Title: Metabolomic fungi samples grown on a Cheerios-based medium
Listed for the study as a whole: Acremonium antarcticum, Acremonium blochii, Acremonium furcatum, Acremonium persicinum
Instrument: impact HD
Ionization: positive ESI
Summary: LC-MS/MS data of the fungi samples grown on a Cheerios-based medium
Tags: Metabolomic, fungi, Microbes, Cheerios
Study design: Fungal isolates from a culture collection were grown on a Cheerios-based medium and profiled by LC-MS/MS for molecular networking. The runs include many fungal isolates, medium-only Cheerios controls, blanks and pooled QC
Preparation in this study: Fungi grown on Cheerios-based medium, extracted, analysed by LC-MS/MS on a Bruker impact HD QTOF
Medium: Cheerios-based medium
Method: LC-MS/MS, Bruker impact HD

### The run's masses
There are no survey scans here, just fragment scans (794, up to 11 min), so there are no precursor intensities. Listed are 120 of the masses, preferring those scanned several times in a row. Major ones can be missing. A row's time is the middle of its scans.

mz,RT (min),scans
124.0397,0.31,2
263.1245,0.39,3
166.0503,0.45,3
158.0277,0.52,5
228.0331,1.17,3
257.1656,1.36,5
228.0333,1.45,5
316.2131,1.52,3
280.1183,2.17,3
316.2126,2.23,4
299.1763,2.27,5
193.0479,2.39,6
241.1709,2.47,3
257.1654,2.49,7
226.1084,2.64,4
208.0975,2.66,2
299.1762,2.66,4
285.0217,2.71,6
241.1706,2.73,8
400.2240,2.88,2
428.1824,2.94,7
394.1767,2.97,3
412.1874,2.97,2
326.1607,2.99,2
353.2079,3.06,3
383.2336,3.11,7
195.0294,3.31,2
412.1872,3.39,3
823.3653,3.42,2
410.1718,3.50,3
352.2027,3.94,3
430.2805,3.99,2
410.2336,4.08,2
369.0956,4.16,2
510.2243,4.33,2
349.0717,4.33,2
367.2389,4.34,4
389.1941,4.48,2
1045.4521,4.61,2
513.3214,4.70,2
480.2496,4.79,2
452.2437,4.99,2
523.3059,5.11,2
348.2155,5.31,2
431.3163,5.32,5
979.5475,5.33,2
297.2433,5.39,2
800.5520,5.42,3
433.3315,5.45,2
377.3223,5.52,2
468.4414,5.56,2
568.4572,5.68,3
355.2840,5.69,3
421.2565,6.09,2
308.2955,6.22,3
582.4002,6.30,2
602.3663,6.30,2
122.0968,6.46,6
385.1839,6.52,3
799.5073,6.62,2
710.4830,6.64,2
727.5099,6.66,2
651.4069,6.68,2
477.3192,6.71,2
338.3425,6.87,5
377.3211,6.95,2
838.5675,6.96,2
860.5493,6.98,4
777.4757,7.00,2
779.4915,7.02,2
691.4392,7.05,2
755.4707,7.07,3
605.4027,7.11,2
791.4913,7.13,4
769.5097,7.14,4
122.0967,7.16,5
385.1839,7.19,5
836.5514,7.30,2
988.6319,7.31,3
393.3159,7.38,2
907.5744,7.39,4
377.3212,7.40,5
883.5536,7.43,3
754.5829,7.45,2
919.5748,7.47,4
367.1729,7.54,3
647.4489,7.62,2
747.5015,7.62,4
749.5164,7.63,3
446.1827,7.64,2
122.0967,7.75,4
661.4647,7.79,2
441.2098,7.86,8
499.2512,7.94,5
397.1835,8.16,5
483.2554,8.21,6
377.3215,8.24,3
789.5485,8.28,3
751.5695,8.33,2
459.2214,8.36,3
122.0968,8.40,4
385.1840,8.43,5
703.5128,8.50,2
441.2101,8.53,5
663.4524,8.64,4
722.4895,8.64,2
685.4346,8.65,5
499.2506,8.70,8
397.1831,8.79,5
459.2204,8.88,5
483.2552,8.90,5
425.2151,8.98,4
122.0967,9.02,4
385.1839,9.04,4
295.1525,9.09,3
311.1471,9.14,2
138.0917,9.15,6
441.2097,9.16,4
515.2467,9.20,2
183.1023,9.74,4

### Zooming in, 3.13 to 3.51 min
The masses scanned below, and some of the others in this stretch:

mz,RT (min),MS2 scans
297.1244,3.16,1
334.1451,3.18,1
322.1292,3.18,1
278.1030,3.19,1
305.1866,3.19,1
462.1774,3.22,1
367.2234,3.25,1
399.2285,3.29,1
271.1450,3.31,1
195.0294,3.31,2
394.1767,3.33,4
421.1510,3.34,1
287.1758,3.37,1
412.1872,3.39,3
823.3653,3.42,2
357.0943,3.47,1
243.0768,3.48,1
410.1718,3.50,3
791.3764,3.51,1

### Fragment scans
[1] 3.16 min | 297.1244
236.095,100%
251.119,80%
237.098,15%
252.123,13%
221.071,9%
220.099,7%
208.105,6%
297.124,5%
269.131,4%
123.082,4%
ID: C17H17N2O3+; most likely C17H16N2O3 as [M+H]+. No structure assigned.
Peaks: 221.071 = C14H9N2O+ (loss of C3H8O2); 236.095 = C15H12N2O+•; 251.119 = C16H15N2O+ (loss of CH2O2); 297.124 = C17H17N2O3+ precursor

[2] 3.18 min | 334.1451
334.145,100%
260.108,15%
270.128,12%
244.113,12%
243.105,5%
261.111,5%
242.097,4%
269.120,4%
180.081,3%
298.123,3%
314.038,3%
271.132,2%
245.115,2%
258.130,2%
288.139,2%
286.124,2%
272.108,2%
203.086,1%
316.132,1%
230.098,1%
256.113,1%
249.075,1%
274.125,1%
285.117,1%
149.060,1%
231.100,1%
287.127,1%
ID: Ion formula probably C21H20NO3+.
Peaks: 149.060 = C9H9O2+; 180.081 = C13H10N+; 203.086 = C16H11+; 230.098 = C17H12N+; 242.097 = C18H12N+ (loss of C3H8O3); 243.105 = C18H13N+•; 244.113 = C18H14N+ (loss of C3H6O3); 256.113 = C19H14N+ (loss of C2H6O3); 258.130 = C19H16N+ (loss of C2H4O3); 260.108 = C18H14NO+ (loss of C3H6O2); 269.120 = C20H15N+•; 270.128 = C20H16N+ (loss of CH2O2 + H2O); 272.108 = C19H14NO+ (loss of C2H6O2); 274.125 = C19H16NO+ (loss of C2H4O2); 286.124 = C20H16NO+ (loss of CH4O2); 288.139 = C20H18NO+ (loss of CH2O2); 298.123 = C21H16NO+ (loss of 2 H2O); 334.145 = C21H20NO3+ precursor

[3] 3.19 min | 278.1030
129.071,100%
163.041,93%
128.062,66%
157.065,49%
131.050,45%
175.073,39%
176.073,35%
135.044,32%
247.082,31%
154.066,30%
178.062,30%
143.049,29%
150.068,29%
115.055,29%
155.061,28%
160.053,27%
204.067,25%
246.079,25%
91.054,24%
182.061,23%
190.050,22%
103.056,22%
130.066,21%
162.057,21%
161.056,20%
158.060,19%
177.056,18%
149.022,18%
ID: Ion formula probably C14H16NO5+. This ion alone may not settle the call.
Peaks: 91.054 = C7H7+; 103.056 = C8H7+; 115.055 = C9H7+; 128.062 = C10H8+•; 129.071 = C10H9+; 131.050 = C9H7O+; 135.044 = C8H7O2+; 150.068 = C9H10O2+•; 154.066 = C11H8N+; 157.065 = C11H9O+; 158.060 = C10H8NO+; 160.053 = C10H8O2+•; 177.056 = C10H9O3+; 182.061 = C12H8NO+; 190.050 = C10H8NO3+ (loss of C4H8O2)

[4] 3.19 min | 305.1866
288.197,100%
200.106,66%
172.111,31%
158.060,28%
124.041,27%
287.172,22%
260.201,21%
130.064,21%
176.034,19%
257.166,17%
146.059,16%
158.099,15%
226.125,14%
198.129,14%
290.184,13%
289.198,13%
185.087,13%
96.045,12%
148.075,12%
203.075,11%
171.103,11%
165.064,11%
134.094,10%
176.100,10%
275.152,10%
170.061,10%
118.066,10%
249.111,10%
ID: Ion formula probably C17H25N2O3+.

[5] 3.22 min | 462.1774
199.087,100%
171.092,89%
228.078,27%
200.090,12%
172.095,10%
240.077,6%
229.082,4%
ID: Ion formula probably C24H24N5O5+.
Peaks: 171.092 = C11H11N2+; 199.087 = C12H11N2O+; 228.078 = C12H10N3O2+; 240.077 = C13H10N3O2+

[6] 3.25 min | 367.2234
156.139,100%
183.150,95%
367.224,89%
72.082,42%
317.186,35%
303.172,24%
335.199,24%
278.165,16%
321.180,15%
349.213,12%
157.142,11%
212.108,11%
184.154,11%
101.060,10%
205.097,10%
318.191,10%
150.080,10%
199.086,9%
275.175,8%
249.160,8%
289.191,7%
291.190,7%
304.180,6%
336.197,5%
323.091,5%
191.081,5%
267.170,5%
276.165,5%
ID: Ion formula probably C19H31N2O5+.
Peaks: 72.082 = C4H10N+; 101.060 = C5H9O2+; 156.139 = C9H18NO+; 183.150 = C10H19N2O+; 191.081 = C10H11N2O2+; 199.086 = C12H11N2O+; 249.160 = C14H21N2O2+; 278.165 = C15H22N2O3+•; 289.191 = C17H25N2O2+ (loss of C2H6O3); 303.172 = C17H23N2O3+; 317.186 = C18H25N2O3+; 335.199 = C18H27N2O4+ (loss of CH4O); 349.213 = C19H29N2O4+ (loss of H2O); 367.224 = C19H31N2O5+ precursor

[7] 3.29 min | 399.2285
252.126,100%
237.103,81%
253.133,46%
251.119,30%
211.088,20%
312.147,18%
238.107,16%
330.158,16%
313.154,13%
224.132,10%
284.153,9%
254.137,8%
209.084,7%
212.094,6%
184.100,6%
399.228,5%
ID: Ion formula probably C23H31N2O4+.
Peaks: 211.088 = C13H11N2O+; 237.103 = C15H13N2O+; 251.119 = C16H15N2O+; 252.126 = C16H16N2O+•; 312.147 = C18H20N2O3+•; 330.158 = C18H22N2O4+•; 399.228 = C23H31N2O4+ precursor

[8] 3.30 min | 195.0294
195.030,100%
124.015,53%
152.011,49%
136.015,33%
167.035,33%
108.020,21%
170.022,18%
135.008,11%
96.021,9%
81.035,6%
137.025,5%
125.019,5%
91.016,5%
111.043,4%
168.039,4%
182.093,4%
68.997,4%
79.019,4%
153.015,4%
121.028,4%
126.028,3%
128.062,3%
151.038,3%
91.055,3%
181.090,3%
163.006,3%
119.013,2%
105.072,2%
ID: C9H7O5+; most likely C9H6O5 as [M+H]+. No structure assigned.
Possible structures (probability): 0.23 5-hydroxy-6-methoxy-2-benzofuran-1,3-dione, COc1cc2c(cc1O)C(=O)OC2=O as [M+H]+; 0.04 2,4-dihydroxy-6-methoxycarbonylbenzoic acid, COC(=O)c1cc(O)cc(O)c1C(=O)O as [M+H-H2O]+; 0.73 other
Peaks: 68.997 = C3HO2+; 79.019 = C5H3O+; 96.021 = C5H4O2+•; 108.020 = C6H4O2+•; 121.028 = C7H5O2+ (loss of C2H2O3); 124.015 = C6H4O3+•; 136.015 = C7H4O3+•; 152.011 = C7H4O4+•; 167.035 = C8H7O4+ (loss of CO); 170.022 = C7H6O5+•; 195.030 = C9H7O5+ precursor

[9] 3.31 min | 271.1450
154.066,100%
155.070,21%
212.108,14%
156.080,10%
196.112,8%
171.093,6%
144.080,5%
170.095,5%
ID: Ion formula probably C16H19N2O2+.
Possible structures for C16H18N2O2 [M+H]+ (probability): 0.14 COC(=O)C1CNC2Cc3c[nH]c4cccc(c34)C2C1; 0.07 CN1CC(C(=O)O)CC2c3cccc4[nH]cc(c34)CC21; 0.05 clavicipitic acid, CC(C)=CC1NC(C(=O)O)Cc2c[nH]c3cccc1c23; 0.04 3-(1H-indol-3-yl)prop-2-ynyl N-butylcarbamate, CCCCNC(=O)OCC#Cc1c[nH]c2ccccc12; 0.70 other
Peaks: 144.080 = C10H10N+; 154.066 = C11H8N+; 171.093 = C11H11N2+; 212.108 = C14H14NO+ (loss of C2H5NO)

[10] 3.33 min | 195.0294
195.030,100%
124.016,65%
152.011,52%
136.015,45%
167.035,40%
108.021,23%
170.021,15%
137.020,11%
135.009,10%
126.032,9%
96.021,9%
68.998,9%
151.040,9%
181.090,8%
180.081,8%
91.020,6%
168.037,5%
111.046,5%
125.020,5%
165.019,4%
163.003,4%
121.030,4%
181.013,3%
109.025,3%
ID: C9H7O5+; most likely C9H6O5 as [M+H]+. No structure assigned.
Possible structures (probability): 0.23 5-hydroxy-6-methoxy-2-benzofuran-1,3-dione, COc1cc2c(cc1O)C(=O)OC2=O as [M+H]+; 0.04 2,4-dihydroxy-6-methoxycarbonylbenzoic acid, COC(=O)c1cc(O)cc(O)c1C(=O)O as [M+H-H2O]+; 0.73 other
Peaks: 96.021 = C5H4O2+•; 108.021 = C6H4O2+•; 124.016 = C6H4O3+•; 126.032 = C6H6O3+•; 136.015 = C7H4O3+•; 151.040 = C8H7O3+ (loss of CO2); 152.011 = C7H4O4+•; 165.019 = C8H5O4+ (loss of CH2O); 167.035 = C8H7O4+ (loss of CO); 170.021 = C7H6O5+•; 181.013 = C8H5O5+ (loss of CH2); 195.030 = C9H7O5+ precursor

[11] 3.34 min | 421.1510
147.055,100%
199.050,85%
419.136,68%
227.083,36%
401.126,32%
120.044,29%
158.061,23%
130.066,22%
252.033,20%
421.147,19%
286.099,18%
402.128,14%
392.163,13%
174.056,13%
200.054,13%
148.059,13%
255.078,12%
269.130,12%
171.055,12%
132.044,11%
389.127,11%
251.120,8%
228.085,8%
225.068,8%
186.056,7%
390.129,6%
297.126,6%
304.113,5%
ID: Ion formula probably C22H21N4O5+.
Peaks: 120.044 = C7H6NO+; 130.066 = C9H8N+; 132.044 = C8H6NO+; 147.055 = C8H7N2O+; 158.061 = C10H8NO+; 174.056 = C10H8NO2+; 186.056 = C11H8NO2+; 199.050 = C11H7N2O2+; 227.083 = C13H11N2O2+; 251.120 = C16H15N2O+; 255.078 = C14H11N2O3+; 269.130 = C16H17N2O2+; 286.099 = C18H12N3O+; 389.127 = C21H17N4O4+ (loss of CH4O)

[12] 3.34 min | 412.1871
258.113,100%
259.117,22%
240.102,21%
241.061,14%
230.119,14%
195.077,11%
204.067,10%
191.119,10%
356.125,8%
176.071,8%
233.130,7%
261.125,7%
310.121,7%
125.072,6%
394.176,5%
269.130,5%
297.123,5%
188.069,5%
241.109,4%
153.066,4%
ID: Composition C22H26N3O5+; not identified further.
Peaks: 125.072 = C6H9N2O+; 153.066 = C7H9N2O2+; 176.071 = C10H10NO2+; 191.119 = C11H15N2O+; 195.077 = C9H11N2O3+; 204.067 = C11H10NO3+; 230.119 = C14H16NO2+; 233.130 = C13H17N2O2+; 240.102 = C15H14NO2+; 241.061 = C13H9N2O3+; 258.113 = C15H16NO3+; 261.125 = C14H17N2O3+; 269.130 = C16H17N2O2+; 297.123 = C17H17N2O3+; 310.121 = C17H16N3O3+; 356.125 = C18H18N3O5+ (loss of C4H8); 394.176 = C22H24N3O4+ (loss of H2O)

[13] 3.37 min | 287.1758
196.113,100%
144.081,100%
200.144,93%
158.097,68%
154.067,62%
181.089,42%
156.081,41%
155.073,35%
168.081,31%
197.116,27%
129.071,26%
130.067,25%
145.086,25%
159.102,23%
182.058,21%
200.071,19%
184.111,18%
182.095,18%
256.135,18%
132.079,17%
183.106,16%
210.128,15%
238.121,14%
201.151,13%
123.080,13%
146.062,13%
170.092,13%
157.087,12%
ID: C17H23N2O2+; most likely C17H22N2O2 as [M+H]+. No structure assigned.
Possible structures for C17H22N2O2 [M+H]+ (probability): 0.13 CNC(Cc1c[nH]c2cccc(CC=C(C)C)c12)C(=O)O; 0.07 CC(C)CC1c2[nH]c3ccccc3c2CC(C(=O)O)N1C (in silico); 0.80 other
Peaks: 129.071 = C10H9+; 144.081 = C10H10N+; 154.067 = C11H8N+; 155.073 = C11H9N+•; 156.081 = C11H10N+; 158.097 = C11H12N+; 168.081 = C12H10N+; 181.089 = C13H11N+•; 183.106 = C13H13N+•; 196.113 = C14H14N+ (loss of C3H9NO2); 200.071 = C12H10NO2+ (loss of C5H13N); 200.144 = C14H18N+ (loss of C3H5NO2); 201.151 = C14H19N+•; 210.128 = C15H16N+ (loss of C2H7NO2); 256.135 = C16H18NO2+ (loss of CH5N)

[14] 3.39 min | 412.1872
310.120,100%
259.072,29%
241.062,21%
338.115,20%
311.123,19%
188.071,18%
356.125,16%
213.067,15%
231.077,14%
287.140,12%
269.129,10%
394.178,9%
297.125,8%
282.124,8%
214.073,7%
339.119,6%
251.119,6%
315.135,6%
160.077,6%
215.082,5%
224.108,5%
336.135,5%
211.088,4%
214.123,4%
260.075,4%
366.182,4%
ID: Composition C22H26N3O5+; not identified further.
Peaks: 160.077 = C10H10NO+; 188.071 = C11H10NO2+; 211.088 = C13H11N2O+; 213.067 = C12H9N2O2+; 214.123 = C14H16NO+; 215.082 = C12H11N2O2+; 224.108 = C15H14NO+; 231.077 = C12H11N2O3+; 241.062 = C13H9N2O3+; 251.119 = C16H15N2O+; 259.072 = C13H11N2O4+; 269.129 = C16H17N2O2+; 282.124 = C16H16N3O2+; 287.140 = C16H19N2O3+; 297.125 = C17H17N2O3+; 310.120 = C17H16N3O3+; 315.135 = C17H19N2O4+ (loss of C5H7NO); 336.135 = C19H18N3O3+ (loss of C3H8O2); 338.115 = C18H16N3O4+ (loss of C4H10O); 356.125 = C18H18N3O5+ (loss of C4H8); 366.182 = C21H24N3O3+ (loss of CH2O2); 394.178 = C22H24N3O4+ (loss of H2O)

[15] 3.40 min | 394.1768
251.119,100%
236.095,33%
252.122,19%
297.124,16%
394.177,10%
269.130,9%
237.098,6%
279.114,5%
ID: [M+H]+ of C22H23N3O4; best candidate, uncertain: Fumindoline B, COc1ccc2c(c1)[nH]c1c(C=C(C)C)nc(C(=O)N3CCCC3C(=O)O)cc12.
Possible structures for C22H23N3O4 [M+H]+ (probability): 0.64 Fumindoline B, COc1ccc2c(c1)[nH]c1c(C=C(C)C)nc(C(=O)N3CCCC3C(=O)O)cc12; 0.36 other
Peaks: 236.095 = C15H12N2O+•; 251.119 = C16H15N2O+; 269.130 = C16H17N2O2+; 279.114 = C17H15N2O2+; 297.124 = C17H17N2O3+ (loss of C5H7NO); 394.177 = C22H24N3O4+ precursor

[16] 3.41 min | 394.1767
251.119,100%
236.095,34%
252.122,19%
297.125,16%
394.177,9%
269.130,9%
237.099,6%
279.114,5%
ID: [M+H]+ of C22H23N3O4; best candidate, uncertain: Fumindoline B, COc1ccc2c(c1)[nH]c1c(C=C(C)C)nc(C(=O)N3CCCC3C(=O)O)cc12. Likely class: Harmala alkaloids.
Possible structures for C22H23N3O4 [M+H]+ (probability): 0.64 Fumindoline B, COc1ccc2c(c1)[nH]c1c(C=C(C)C)nc(C(=O)N3CCCC3C(=O)O)cc12; 0.36 other
Peaks: 236.095 = C15H12N2O+•; 251.119 = C16H15N2O+; 269.130 = C16H17N2O2+; 279.114 = C17H15N2O2+; 297.125 = C17H17N2O3+ (loss of C5H7NO); 394.177 = C22H24N3O4+ precursor

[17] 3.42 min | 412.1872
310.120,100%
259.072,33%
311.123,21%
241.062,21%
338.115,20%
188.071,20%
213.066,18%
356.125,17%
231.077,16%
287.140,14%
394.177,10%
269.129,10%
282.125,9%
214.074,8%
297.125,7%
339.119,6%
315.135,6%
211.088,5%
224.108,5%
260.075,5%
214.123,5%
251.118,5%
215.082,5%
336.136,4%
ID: Composition C22H26N3O5+; not identified further.
Peaks: 188.071 = C11H10NO2+; 211.088 = C13H11N2O+; 213.066 = C12H9N2O2+; 214.123 = C14H16NO+; 215.082 = C12H11N2O2+; 224.108 = C15H14NO+; 231.077 = C12H11N2O3+; 241.062 = C13H9N2O3+; 251.118 = C16H15N2O+; 259.072 = C13H11N2O4+; 269.129 = C16H17N2O2+; 282.125 = C16H16N3O2+; 287.140 = C16H19N2O3+; 297.125 = C17H17N2O3+; 310.120 = C17H16N3O3+; 315.135 = C17H19N2O4+ (loss of C5H7NO); 336.136 = C19H18N3O3+ (loss of C3H8O2); 338.115 = C18H16N3O4+ (loss of C4H10O); 356.125 = C18H18N3O5+ (loss of C4H8); 394.177 = C22H24N3O4+ (loss of H2O)

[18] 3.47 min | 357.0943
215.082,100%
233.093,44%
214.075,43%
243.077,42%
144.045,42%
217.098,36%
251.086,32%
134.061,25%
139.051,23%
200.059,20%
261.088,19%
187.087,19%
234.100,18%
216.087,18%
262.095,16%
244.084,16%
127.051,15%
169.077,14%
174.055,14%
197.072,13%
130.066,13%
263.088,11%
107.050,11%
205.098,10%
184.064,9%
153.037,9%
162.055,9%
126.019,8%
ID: Putatively bisdethiobis(methylthio)gliotoxin (C15H20N2O4S2, [M+H]+): CSC1(CO)C(=O)N2C3C(=CC=CC3O)CC2(SC)C(=O)N1C.
Peaks: 107.050 = C7H7O+; 126.019 = C5H4NO3+; 127.051 = C5H7N2O2+; 130.066 = C9H8N+; 134.061 = C8H8NO+; 139.051 = C6H7N2O2+; 144.045 = C9H6NO+; 153.037 = C8H9OS+; 162.055 = C9H8NO2+; 169.077 = C11H9N2+; 174.055 = C10H8NO2+; 184.064 = C5H14NO4S+; 187.087 = C11H11N2O+; 197.072 = C12H9N2O+; 205.098 = C11H13N2O2+; 214.075 = C12H10N2O2+•; 215.082 = C12H11N2O2+; 217.098 = C12H13N2O2+; 233.093 = C12H13N2O3+; 243.077 = C13H11N2O3+; 251.086 = C12H15N2O2S+; 261.088 = C13H13N2O4+

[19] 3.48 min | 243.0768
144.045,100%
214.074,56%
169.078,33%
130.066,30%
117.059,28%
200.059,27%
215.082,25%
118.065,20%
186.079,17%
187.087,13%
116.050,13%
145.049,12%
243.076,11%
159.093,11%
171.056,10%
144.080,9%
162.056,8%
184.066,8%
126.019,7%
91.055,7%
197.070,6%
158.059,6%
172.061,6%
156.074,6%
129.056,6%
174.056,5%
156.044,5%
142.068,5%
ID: Composition C13H11N2O3+; not identified further.
Peaks: 91.055 = C7H7+; 116.050 = C8H6N+; 118.065 = C8H8N+; 126.019 = C5H4NO3+; 130.066 = C9H8N+; 144.045 = C9H6NO+ (loss of C4H5NO2); 144.080 = C10H10N+ (loss of C3HNO3); 162.056 = C9H8NO2+ (loss of C4H3NO); 169.078 = C11H9N2+ (loss of C2H2O3); 171.056 = C10H7N2O+ (loss of C3H4O2); 174.056 = C10H8NO2+ (loss of C3H3NO); 186.079 = C11H10N2O+•; 187.087 = C11H11N2O+ (loss of C2O2); 200.059 = C11H8N2O2+•; 214.074 = C12H10N2O2+•; 215.082 = C12H11N2O2+ (loss of CO); 243.076 = C13H11N2O3+ precursor

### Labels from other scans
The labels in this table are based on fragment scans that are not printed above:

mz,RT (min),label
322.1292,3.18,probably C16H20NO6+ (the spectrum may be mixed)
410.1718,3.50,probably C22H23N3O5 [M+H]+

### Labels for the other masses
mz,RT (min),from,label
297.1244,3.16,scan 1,probably C17H16N2O3 [M+H]+
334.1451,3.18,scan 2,tentatively C21H20NO3+
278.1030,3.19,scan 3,tentatively C14H16NO5+
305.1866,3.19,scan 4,tentatively C17H25N2O3+
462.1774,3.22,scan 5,tentatively C24H24N5O5+
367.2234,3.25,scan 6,tentatively C19H31N2O5+
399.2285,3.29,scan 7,tentatively C23H31N2O4+
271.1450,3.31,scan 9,tentatively C16H19N2O2+
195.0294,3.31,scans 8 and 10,probably C9H6O5 [M+H]+
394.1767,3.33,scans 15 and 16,"tentatively Fumindoline B, C22H23N3O4 [M+H]+"
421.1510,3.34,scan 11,tentatively C22H21N4O5+
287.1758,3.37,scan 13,probably C17H22N2O2 [M+H]+
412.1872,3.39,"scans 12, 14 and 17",C22H26N3O5+
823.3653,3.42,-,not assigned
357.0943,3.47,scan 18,"putatively bisdethiobis(methylthio)gliotoxin, C15H20N2O4S2 [M+H]+"
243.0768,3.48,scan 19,C13H11N2O3+
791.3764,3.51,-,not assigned